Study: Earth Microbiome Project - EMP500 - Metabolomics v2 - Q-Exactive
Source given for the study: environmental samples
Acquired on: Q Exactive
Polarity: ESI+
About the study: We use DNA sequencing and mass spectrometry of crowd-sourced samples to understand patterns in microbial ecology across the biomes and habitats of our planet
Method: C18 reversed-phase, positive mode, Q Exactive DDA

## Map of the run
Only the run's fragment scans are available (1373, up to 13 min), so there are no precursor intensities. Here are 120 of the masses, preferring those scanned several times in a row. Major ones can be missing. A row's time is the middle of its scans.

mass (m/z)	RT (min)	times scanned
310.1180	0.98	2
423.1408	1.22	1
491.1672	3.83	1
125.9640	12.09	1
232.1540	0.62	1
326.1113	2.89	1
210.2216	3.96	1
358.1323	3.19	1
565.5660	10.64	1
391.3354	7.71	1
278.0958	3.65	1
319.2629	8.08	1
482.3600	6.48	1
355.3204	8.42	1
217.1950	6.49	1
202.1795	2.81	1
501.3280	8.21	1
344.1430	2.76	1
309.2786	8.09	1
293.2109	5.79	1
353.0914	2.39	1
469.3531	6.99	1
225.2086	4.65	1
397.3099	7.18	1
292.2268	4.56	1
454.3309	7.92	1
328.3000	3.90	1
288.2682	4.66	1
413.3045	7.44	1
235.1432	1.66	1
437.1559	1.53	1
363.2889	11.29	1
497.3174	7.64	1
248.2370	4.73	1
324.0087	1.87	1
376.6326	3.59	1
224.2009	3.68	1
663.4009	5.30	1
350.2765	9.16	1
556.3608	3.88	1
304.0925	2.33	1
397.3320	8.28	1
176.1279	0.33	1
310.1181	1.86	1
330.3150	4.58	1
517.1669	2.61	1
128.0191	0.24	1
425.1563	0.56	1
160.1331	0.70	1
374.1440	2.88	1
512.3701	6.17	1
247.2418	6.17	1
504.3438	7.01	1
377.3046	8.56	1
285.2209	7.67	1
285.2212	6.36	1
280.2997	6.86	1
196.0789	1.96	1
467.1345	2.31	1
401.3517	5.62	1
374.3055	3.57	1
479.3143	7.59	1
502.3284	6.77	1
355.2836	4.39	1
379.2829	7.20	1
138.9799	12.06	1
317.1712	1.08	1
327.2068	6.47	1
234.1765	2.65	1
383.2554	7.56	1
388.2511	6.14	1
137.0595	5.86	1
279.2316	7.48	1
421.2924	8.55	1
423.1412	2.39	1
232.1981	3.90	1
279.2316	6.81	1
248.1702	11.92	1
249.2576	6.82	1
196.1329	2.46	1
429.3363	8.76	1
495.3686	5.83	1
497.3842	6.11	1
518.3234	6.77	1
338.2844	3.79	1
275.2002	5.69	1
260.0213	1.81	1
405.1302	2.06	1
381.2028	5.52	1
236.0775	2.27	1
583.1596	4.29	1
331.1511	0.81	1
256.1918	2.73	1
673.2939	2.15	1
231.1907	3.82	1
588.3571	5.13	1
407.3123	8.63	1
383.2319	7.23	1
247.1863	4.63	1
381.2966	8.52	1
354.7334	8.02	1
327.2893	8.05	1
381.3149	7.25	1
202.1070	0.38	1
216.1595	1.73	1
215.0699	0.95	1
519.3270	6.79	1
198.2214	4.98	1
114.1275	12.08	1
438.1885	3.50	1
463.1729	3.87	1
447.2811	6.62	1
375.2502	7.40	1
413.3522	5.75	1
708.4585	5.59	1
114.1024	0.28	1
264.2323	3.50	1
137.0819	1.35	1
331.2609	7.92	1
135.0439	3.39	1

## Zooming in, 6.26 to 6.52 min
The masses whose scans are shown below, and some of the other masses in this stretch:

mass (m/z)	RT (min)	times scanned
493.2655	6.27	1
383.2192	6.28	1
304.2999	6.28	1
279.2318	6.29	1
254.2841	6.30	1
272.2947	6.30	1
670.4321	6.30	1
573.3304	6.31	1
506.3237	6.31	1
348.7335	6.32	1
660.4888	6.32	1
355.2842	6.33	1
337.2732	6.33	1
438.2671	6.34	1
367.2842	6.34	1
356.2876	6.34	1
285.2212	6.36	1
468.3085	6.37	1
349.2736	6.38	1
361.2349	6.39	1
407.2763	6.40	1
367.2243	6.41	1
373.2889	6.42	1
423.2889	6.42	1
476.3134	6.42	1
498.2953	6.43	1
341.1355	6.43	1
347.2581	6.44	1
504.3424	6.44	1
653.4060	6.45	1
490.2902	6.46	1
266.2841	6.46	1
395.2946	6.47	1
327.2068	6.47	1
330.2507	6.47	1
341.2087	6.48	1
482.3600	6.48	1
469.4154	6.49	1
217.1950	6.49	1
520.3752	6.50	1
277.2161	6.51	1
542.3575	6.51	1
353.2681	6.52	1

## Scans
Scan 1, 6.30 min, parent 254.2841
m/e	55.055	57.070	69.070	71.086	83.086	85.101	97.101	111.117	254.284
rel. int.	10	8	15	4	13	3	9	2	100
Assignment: Ion formula C17H36N+; adduct and structure open. Estimated probability 1.00.
Annotated peaks: m/z 55.055 C4H7+ (C13H29N lost); m/z 57.070 C4H9+ (C13H27N lost); m/z 69.070 C5H9+ (C12H27N lost); m/z 71.086 C5H11+ (C12H25N lost); m/z 83.086 C6H11+ (C11H25N lost); m/z 85.101 C6H13+ (C11H23N lost); m/z 97.101 C7H13+ (C10H23N lost); m/z 111.117 C8H15+ (C9H21N lost); m/z 254.284 C17H36N+ precursor

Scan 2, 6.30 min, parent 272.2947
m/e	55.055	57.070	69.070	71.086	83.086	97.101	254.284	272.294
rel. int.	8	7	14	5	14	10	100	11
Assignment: A weak lead: SPB 17:0;O, C17H37NO, [M+H]+. Estimated probability 0.80.
Annotated peaks: m/z 55.055 C4H7+; m/z 57.070 C4H9+; m/z 69.070 C5H9+; m/z 71.086 C5H11+; m/z 83.086 C6H11+; m/z 97.101 C7H13+; m/z 254.284 C17H36N+ (H2O lost); m/z 272.294 C17H38NO+ precursor

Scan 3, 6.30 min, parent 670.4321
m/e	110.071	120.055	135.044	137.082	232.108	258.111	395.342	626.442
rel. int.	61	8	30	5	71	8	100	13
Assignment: Neutral losses: CO2 to 626.442. Low-mass fragments fit 137.082 C6H9N4+, 120.055 C6H6N3+, 110.071 C5H8N3+. Possible markers: 110.071 (histidine immonium). Tentative formulas, best first: C40H56N5O4+ 0.18.

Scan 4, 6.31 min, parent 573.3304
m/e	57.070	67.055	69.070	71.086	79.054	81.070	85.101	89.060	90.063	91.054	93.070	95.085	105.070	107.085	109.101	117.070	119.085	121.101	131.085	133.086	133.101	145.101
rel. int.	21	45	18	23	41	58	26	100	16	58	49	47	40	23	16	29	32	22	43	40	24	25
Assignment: Low-mass fragments fit 145.101 C11H13+, 133.101 C10H13+, 133.086 C6H13O3+, 131.085 C10H11+, 119.085 C9H11+, 117.070 C9H9+, 109.101 C8H13+, 107.085 C8H11+, 105.070 C8H9+, 95.085 C7H11+, 93.070 C7H9+, 91.054 C7H7+, 89.060 C4H9O2+, 85.101 C6H13+, 81.070 C6H9+, 79.054 C6H7+, 71.086 C5H11+, 69.070 C5H9+, 67.055 C5H7+. Possible markers: 133.086 (polyethylene glycol unit), 91.054 (benzyl or tropylium), 89.060 (polyethylene glycol unit). Tentative formulas, best first: C26H53O11S+ 0.23.

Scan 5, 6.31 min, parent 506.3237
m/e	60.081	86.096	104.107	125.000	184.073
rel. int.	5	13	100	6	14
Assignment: Likely formula C25H48NO7P ([M+H]+, ion C25H49NO7P+). Estimated probability 0.96.
Annotated peaks: m/z 60.081 C3H10N+; m/z 86.096 C5H12N+; m/z 104.107 C5H14NO+; m/z 125.000 C2H6O4P+; m/z 184.073 C5H15NO4P+

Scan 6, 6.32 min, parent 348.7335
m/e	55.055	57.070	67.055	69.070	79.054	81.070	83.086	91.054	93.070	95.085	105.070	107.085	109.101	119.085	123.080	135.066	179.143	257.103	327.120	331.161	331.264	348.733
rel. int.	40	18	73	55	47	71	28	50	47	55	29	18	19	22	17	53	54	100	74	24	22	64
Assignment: Low-mass fragments fit 135.066 C6H7N4+, 123.080 C8H11O+, 119.085 C9H11+, 109.101 C8H13+, 107.085 C8H11+, 105.070 C8H9+, 95.085 C7H11+, 93.070 C7H9+, 91.054 C7H7+, 83.086 C6H11+, 81.070 C6H9+, 79.054 C6H7+, 69.070 C5H9+, 67.055 C5H7+. Possible markers: 91.054 (benzyl or tropylium).

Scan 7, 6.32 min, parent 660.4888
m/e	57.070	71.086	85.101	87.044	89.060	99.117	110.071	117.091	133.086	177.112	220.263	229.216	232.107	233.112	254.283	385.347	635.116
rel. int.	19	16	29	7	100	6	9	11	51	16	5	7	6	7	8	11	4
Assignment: Likely formula C32H66O12 ([M+NH4]+, ion C32H70NO12+). Estimated probability 0.96.
Annotated peaks: m/z 57.070 C4H9+; m/z 71.086 C5H11+; m/z 85.101 C6H13+; m/z 87.044 C4H7O2+; m/z 89.060 C4H9O2+; m/z 99.117 C7H15+; m/z 117.091 C6H13O2+; m/z 133.086 C6H13O3+; m/z 177.112 C8H17O4+; m/z 229.216 C14H29O2+; m/z 254.283 C17H36N+
Chance of each structure for C32H66O12 [M+NH4]+: CCCCCCCCCCOCCOCCOCCOCCOCCOCCOCCOCCOCCOCCOCCO (56%); none of these (44%)

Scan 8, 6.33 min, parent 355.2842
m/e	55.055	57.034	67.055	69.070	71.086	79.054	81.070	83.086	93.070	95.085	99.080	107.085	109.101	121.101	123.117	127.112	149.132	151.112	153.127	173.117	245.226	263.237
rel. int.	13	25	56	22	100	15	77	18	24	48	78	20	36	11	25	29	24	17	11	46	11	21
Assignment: A weak lead: MG 18:2, C21H38O4, [M+H]+. Estimated probability 0.57.
Annotated peaks: m/z 55.055 C4H7+; m/z 57.034 C3H5O+; m/z 67.055 C5H7+; m/z 69.070 C5H9+; m/z 71.086 C5H11+; m/z 79.054 C6H7+; m/z 81.070 C6H9+; m/z 83.086 C6H11+; m/z 93.070 C7H9+; m/z 95.085 C7H11+; m/z 99.080 C6H11O+; m/z 107.085 C8H11+; m/z 109.101 C8H13+; m/z 123.117 C9H15+; m/z 127.112 C8H15O+; m/z 149.132 C11H17+; m/z 151.112 C10H15O+; m/z 153.127 C10H17O+; m/z 173.117 C9H17O3+ (C12H22O lost); m/z 245.226 C18H29+; m/z 263.237 C18H31O+ (C3H8O3 lost)

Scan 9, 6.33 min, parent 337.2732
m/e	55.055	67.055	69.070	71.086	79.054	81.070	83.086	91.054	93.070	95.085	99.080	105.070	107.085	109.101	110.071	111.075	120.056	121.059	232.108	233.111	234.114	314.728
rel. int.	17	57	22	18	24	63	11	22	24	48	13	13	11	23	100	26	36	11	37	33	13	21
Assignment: Appears at about the same time as scan 8, and together they fit one molecule, C21H38O4, as [M+H]+ there and [M+H-H2O]+ here. The ion is then C21H37O3+.
Annotated peaks: m/z 55.055 C4H7+; m/z 67.055 C5H7+; m/z 69.070 C5H9+; m/z 71.086 C5H11+; m/z 79.054 C6H7+; m/z 81.070 C6H9+; m/z 83.086 C6H11+; m/z 91.054 C7H7+; m/z 93.070 C7H9+; m/z 95.085 C7H11+; m/z 99.080 C6H11O+; m/z 105.070 C8H9+; m/z 107.085 C8H11+; m/z 109.101 C8H13+

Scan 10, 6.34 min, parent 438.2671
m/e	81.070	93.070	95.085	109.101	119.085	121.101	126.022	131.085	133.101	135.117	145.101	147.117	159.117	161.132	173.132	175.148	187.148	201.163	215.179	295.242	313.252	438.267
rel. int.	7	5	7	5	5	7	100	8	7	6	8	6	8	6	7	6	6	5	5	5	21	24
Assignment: A weak lead: FA 22:5 amide of taurine, C24H39NO4S, [M+H]+. Estimated probability 0.54.
Annotated peaks: m/z 81.070 C6H9+; m/z 93.070 C7H9+; m/z 95.085 C7H11+; m/z 109.101 C8H13+; m/z 119.085 C9H11+; m/z 126.022 C2H8NO3S+; m/z 131.085 C10H11+; m/z 133.101 C10H13+; m/z 135.117 C10H15+; m/z 145.101 C11H13+; m/z 147.117 C11H15+; m/z 159.117 C12H15+; m/z 161.132 C12H17+; m/z 173.132 C13H17+; m/z 175.148 C13H19+; m/z 187.148 C14H19+; m/z 201.163 C15H21+; m/z 215.179 C16H23+; m/z 295.242 C22H31+; m/z 313.252 C22H33O+ (C2H7NO3S lost); m/z 438.267 C24H40NO4S+ precursor

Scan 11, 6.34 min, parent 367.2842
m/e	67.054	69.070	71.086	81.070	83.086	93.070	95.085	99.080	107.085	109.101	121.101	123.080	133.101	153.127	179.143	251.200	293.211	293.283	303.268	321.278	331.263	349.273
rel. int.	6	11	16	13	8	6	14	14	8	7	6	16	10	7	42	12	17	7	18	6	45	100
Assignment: Level 3: related to FA 18:2;O, with +C4H6O (+70.0419 Da). Formula C22H38O4, [M+H]+. The formula is firmer than the structure.
Annotated peaks: m/z 81.070 C6H9+; m/z 83.086 C6H11+; m/z 93.070 C7H9+; m/z 95.085 C7H11+; m/z 99.080 C6H11O+; m/z 107.085 C8H11+; m/z 109.101 C8H13+; m/z 133.101 C10H13+; m/z 153.127 C10H17O+; m/z 179.143 C12H19O+ (C10H20O3 lost); m/z 251.200 C16H27O2+ (C6H12O2 lost); m/z 293.211 C18H29O3+ (C4H10O lost); m/z 303.268 C21H35O+ (CH2O2 + H2O lost); m/z 321.278 C21H37O2+ (CH2O2 lost); m/z 331.263 C22H35O2+ (2 H2O lost); m/z 349.273 C22H37O3+ (H2O lost)

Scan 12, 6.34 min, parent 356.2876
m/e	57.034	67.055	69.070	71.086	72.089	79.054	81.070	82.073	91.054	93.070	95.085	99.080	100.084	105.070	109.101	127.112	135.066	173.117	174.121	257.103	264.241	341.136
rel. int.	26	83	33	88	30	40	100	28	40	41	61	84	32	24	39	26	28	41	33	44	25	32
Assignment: A weak lead: MG 18:2, C21H38O4, [M+H]+. The selected precursor is its M+1 isotope peak. Estimated probability 0.52.

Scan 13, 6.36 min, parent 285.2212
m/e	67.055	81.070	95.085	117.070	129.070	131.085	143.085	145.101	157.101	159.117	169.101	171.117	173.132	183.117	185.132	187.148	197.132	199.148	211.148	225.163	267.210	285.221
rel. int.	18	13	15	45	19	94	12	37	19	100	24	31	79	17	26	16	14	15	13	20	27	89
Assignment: Ion formula C20H29O+; adduct and structure open. Estimated probability 1.00.
Annotated peaks: m/z 67.055 C5H7+; m/z 81.070 C6H9+; m/z 95.085 C7H11+ (C13H18O lost); m/z 117.070 C9H9+ (C11H20O lost); m/z 129.070 C10H9+ (C10H20O lost); m/z 131.085 C10H11+ (C10H18O lost); m/z 143.085 C11H11+ (C9H18O lost); m/z 145.101 C11H13+ (C9H16O lost); m/z 157.101 C12H13+ (C8H16O lost); m/z 159.117 C12H15+ (C8H14O lost); m/z 169.101 C13H13+ (C7H16O lost); m/z 171.117 C13H15+ (C7H14O lost); m/z 173.132 C13H17+ (C7H12O lost); m/z 183.117 C14H15+ (C6H14O lost); m/z 185.132 C14H17+ (C6H12O lost); m/z 187.148 C14H19+ (C6H10O lost); m/z 197.132 C15H17+ (C5H12O lost); m/z 199.148 C15H19+ (C5H10O lost); m/z 211.148 C16H19+ (C4H10O lost); m/z 225.163 C17H21+ (C3H8O lost); m/z 267.210 C20H27+ (H2O lost); m/z 285.221 C20H29O+ precursor

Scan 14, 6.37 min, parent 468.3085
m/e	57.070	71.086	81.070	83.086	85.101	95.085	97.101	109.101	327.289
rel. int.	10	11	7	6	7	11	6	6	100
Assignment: Lipid: LPE 17:0 (C22H46NO7P, [M+H]+).
Annotated peaks: m/z 57.070 C4H9+; m/z 71.086 C5H11+; m/z 81.070 C6H9+; m/z 83.086 C6H11+; m/z 85.101 C6H13+; m/z 95.085 C7H11+; m/z 97.101 C7H13+; m/z 109.101 C8H13+; m/z 327.289 C20H39O3+ (C2H8NO4P lost)

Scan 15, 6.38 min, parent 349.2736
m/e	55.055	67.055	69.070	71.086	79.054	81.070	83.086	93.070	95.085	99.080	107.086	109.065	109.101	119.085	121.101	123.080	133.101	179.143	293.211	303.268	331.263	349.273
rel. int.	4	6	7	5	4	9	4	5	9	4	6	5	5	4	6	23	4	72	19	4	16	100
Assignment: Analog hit: FA 18:3;O | [M+H]+ | delta +54.0470 | +C4H6. Formula C22H36O3, [M+H]+. The formula is firmer than the structure.
Annotated peaks: m/z 55.055 C4H7+; m/z 67.055 C5H7+; m/z 69.070 C5H9+; m/z 71.086 C5H11+; m/z 79.054 C6H7+; m/z 81.070 C6H9+; m/z 83.086 C6H11+; m/z 93.070 C7H9+; m/z 95.085 C7H11+; m/z 99.080 C6H11O+; m/z 107.086 C8H11+; m/z 109.065 C7H9O+; m/z 109.101 C8H13+; m/z 119.085 C9H11+; m/z 133.101 C10H13+; m/z 179.143 C12H19O+ (C10H18O2 lost); m/z 331.263 C22H35O2+ (H2O lost); m/z 349.273 C22H37O3+ precursor

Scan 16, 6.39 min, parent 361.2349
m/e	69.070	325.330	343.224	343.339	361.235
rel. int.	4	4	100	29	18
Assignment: Best ion formula, uncertain: C20H34NaO4+. Estimated probability 0.53.
Annotated peaks: m/z 69.070 C5H9+; m/z 343.224 C20H32NaO3+ (H2O lost); m/z 361.235 C20H34NaO4+ precursor
Chance of each structure for C20H34O4 [M+Na]+: 11-Deoxy-PGE1, CCCCCC(O)C=CC1CCC(=O)C1CCCCCCC(=O)O (14%); none of these (86%)

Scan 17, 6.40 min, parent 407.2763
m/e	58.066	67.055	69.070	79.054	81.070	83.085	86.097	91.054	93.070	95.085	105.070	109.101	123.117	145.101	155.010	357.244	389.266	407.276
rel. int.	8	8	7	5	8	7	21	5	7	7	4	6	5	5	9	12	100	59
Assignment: Neutral losses: H2O to 389.266. Low-mass fragments fit 109.101 C8H13+, 95.085 C7H11+, 93.070 C7H9+, 91.054 C7H7+, 86.097 C5H12N+, 83.085 C6H11+, 81.070 C6H9+, 79.054 C6H7+, 69.070 C5H9+, 67.055 C5H7+, 58.066 C3H8N+. Possible markers: 86.097 (leucine or isoleucine immonium).

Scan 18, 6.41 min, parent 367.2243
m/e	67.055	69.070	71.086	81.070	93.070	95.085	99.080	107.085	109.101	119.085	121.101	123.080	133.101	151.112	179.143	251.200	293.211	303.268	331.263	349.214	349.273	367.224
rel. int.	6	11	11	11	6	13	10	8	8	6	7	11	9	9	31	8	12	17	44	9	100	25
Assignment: Best ion formula, uncertain: C22H32NaO3+. This ion alone may not settle the call.

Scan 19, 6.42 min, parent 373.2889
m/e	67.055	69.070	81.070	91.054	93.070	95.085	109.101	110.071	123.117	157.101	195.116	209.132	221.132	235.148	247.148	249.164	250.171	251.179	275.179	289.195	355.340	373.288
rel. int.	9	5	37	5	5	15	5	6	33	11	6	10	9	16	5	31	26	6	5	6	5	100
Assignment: Tentative formulas, best first: C28H37+ 0.87. Under C28H37+: fragments: 289.195 C22H25+, 275.179 C21H23+, 251.179 C19H23+, 249.164 C19H21+, 247.148 C19H19+, 235.148 C18H19+, 221.132 C17H17+, 209.132 C16H17+, 195.116 C15H15+, 157.101 C12H13+, 123.117 C9H15+, 109.101 C8H13+, 95.085 C7H11+, 93.070 C7H9+, 91.054 C7H7+, 81.070 C6H9+, 69.070 C5H9+, 67.055 C5H7+.

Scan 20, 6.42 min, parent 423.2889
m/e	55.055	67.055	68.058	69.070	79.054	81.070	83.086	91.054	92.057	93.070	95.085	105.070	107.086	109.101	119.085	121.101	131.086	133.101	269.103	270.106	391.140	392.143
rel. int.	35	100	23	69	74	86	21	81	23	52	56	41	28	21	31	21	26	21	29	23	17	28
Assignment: Ion formula C28H39O3+; adduct and structure open. Estimated probability 0.99.
Annotated peaks: m/z 55.055 C4H7+; m/z 67.055 C5H7+; m/z 69.070 C5H9+; m/z 79.054 C6H7+; m/z 81.070 C6H9+; m/z 83.086 C6H11+; m/z 91.054 C7H7+; m/z 93.070 C7H9+; m/z 95.085 C7H11+; m/z 105.070 C8H9+; m/z 107.086 C8H11+; m/z 109.101 C8H13+; m/z 119.085 C9H11+; m/z 131.086 C10H11+; m/z 133.101 C10H13+

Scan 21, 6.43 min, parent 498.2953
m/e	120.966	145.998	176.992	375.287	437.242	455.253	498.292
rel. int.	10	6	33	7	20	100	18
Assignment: Likely formula C24H46NO6P ([M+Na]+, ion C24H46NNaO6P+). This ion alone may not settle the call. Estimated probability 0.83.
Annotated peaks: m/z 145.998 C2H6NNaO3P+; m/z 176.992 C3H7NaO5P+; m/z 375.287 C22H40NaO3+ (C2H6NO3P lost); m/z 437.242 C22H39NaO5P+ (C2H7NO lost); m/z 455.253 C22H41NaO6P+ (C2H5N lost); m/z 498.292 C24H46NNaO6P+ precursor

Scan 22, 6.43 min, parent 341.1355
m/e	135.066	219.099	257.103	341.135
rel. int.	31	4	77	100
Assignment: Likely formula C16H16N6O3 ([M+H]+, ion C16H17N6O3+). Estimated probability 0.73.
Annotated peaks: m/z 135.066 C6H7N4+; m/z 219.099 C9H11N6O+ (C7H6O2 lost); m/z 257.103 C13H13N4O2+ (C3H4N2O lost); m/z 341.135 C16H17N6O3+ precursor
Chance of each structure for C16H16N6O3 [M+H]+: clathridimine, CN1C(=N)NC(=Nc2nc(Cc3ccc4c(c3)OCO4)cn2C)C1=O (13%); Cc1noc(CNc2ncc(Cc3ccc4c(c3)OCO4)c(N)n2)n1 (in silico) (5%); none of these (82%)

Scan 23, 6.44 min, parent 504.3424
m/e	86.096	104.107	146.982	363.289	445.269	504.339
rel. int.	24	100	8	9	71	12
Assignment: A weak lead: LPC O-16:0, C24H52NO6P, [M+Na]+. Estimated probability 0.57.
Annotated peaks: m/z 86.096 C5H12N+; m/z 104.107 C5H14NO+; m/z 146.982 C2H5NaO4P+; m/z 363.289 C23H39O3+; m/z 445.269 C21H43NaO6P+ (C3H9N lost); m/z 504.339 C24H52NNaO6P+ precursor

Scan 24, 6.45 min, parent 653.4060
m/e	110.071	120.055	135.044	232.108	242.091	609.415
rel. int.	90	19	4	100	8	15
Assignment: Neutral losses: CO2 to 609.415. Low-mass fragments fit 120.055 C6H6N3+, 110.071 C5H8N3+. Possible markers: 110.071 (histidine immonium). Tentative formulas, best first: C40H53N4O4+ 0.10.

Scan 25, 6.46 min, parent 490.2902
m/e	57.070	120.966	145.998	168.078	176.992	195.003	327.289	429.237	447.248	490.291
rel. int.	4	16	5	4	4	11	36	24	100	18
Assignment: A weak lead: LPE 17:0, C22H46NO7P, [M+Na]+. Estimated probability 0.96.
Annotated peaks: m/z 57.070 C4H9+; m/z 145.998 C2H6NNaO3P+; m/z 176.992 C3H7NaO5P+; m/z 195.003 C3H9NaO6P+; m/z 327.289 C20H39O3+ (C2H7NNaO4P lost); m/z 429.237 C20H39NaO6P+ (C2H7NO lost); m/z 447.248 C20H41NaO7P+ (C2H5N lost); m/z 490.291 C22H46NNaO7P+ precursor

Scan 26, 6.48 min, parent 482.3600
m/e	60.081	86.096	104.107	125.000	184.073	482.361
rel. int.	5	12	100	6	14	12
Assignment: Comes out with scan 23, and together they fit one molecule, C24H52NO6P, as [M+Na]+ there and [M+H]+ here. C24H52NO6P, seen as [M+H]+: LPC O-16:0.
Annotated peaks: m/z 60.081 C3H10N+; m/z 86.096 C5H12N+; m/z 104.107 C5H14NO+; m/z 125.000 C2H6O4P+; m/z 184.073 C5H15NO4P+; m/z 482.361 C24H53NO6P+ precursor

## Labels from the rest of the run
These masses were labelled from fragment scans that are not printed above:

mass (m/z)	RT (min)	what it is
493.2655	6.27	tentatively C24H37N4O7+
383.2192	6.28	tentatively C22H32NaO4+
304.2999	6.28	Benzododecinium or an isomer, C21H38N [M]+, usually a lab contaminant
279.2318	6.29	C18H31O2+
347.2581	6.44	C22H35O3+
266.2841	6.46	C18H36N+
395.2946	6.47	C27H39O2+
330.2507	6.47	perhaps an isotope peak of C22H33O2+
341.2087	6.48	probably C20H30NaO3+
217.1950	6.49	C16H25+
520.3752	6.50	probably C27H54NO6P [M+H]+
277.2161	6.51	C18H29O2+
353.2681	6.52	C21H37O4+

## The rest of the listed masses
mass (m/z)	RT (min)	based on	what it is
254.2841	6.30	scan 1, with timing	probably [M+H-H2O]+ of the molecule that gives 272.2947 (tentatively SPB 17:0;O)
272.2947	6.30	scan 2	tentatively SPB 17:0;O, C17H37NO [M+H]+
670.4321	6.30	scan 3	unassigned
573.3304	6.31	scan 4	unassigned
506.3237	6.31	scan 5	probably C25H48NO7P [M+H]+
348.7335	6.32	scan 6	unassigned
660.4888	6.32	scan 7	probably C32H66O12 [M+NH4]+
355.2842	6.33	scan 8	tentatively MG 18:2, C21H38O4 [M+H]+
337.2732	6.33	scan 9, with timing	probably [M+H-H2O]+ of the molecule that gives 355.2842 (tentatively MG 18:2)
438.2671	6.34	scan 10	tentatively FA 22:5 amide of taurine, C24H39NO4S [M+H]+
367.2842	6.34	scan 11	probably C22H38O4 [M+H]+
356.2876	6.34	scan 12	perhaps an isotope peak of C21H39O4+
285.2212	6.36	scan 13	C20H29O+
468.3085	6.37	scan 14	LPE 17:0, C22H46NO7P [M+H]+
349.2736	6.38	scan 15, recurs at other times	probably C22H36O3 [M+H]+ (perhaps background, or a peak's tail)
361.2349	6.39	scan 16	tentatively C20H34NaO4+
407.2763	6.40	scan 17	unassigned
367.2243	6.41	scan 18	tentatively C22H32NaO3+
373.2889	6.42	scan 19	unassigned
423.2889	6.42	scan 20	C28H39O3+
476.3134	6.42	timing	probably [M+H]+ of the molecule that gives 498.2953 (C24H46NO6P)
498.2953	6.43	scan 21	probably C24H46NO6P [M+Na]+
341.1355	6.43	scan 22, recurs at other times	probably C16H16N6O3 [M+H]+ (perhaps background, or a peak's tail)
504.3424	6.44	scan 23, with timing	probably [M+Na]+ of the molecule that gives 482.3600 (putatively LPC O-16:0)
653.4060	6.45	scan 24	unassigned
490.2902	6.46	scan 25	tentatively LPE 17:0, C22H46NO7P [M+Na]+
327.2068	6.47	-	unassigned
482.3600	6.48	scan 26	putatively LPC O-16:0, C24H52NO6P [M+H]+
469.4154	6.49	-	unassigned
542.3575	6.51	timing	probably [M+Na]+ of the molecule that gives 520.3752 (C27H54NO6P)

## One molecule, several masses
- At 6.30 min, 2 masses probably come from one molecule, tentatively SPB 17:0;O (C17H37NO): 272.2947 [M+H]+ and 254.2841 [M+H-H2O]+.
- At 6.33 min, 2 masses probably come from one molecule, tentatively MG 18:2 (C21H38O4): 355.2842 [M+H]+ and 337.2732 [M+H-H2O]+.
- At 6.43 min, 2 masses probably come from one molecule, C24H46NO6P: 498.2953 [M+Na]+ and 476.3134 [M+H]+.
- At 6.48 min, 2 masses probably come from one molecule, putatively LPC O-16:0 (C24H52NO6P): 482.3600 [M+H]+ and 504.3424 [M+Na]+.
- At 6.50 min, 2 masses probably come from one molecule, C27H54NO6P: 520.3752 [M+H]+ and 542.3575 [M+Na]+.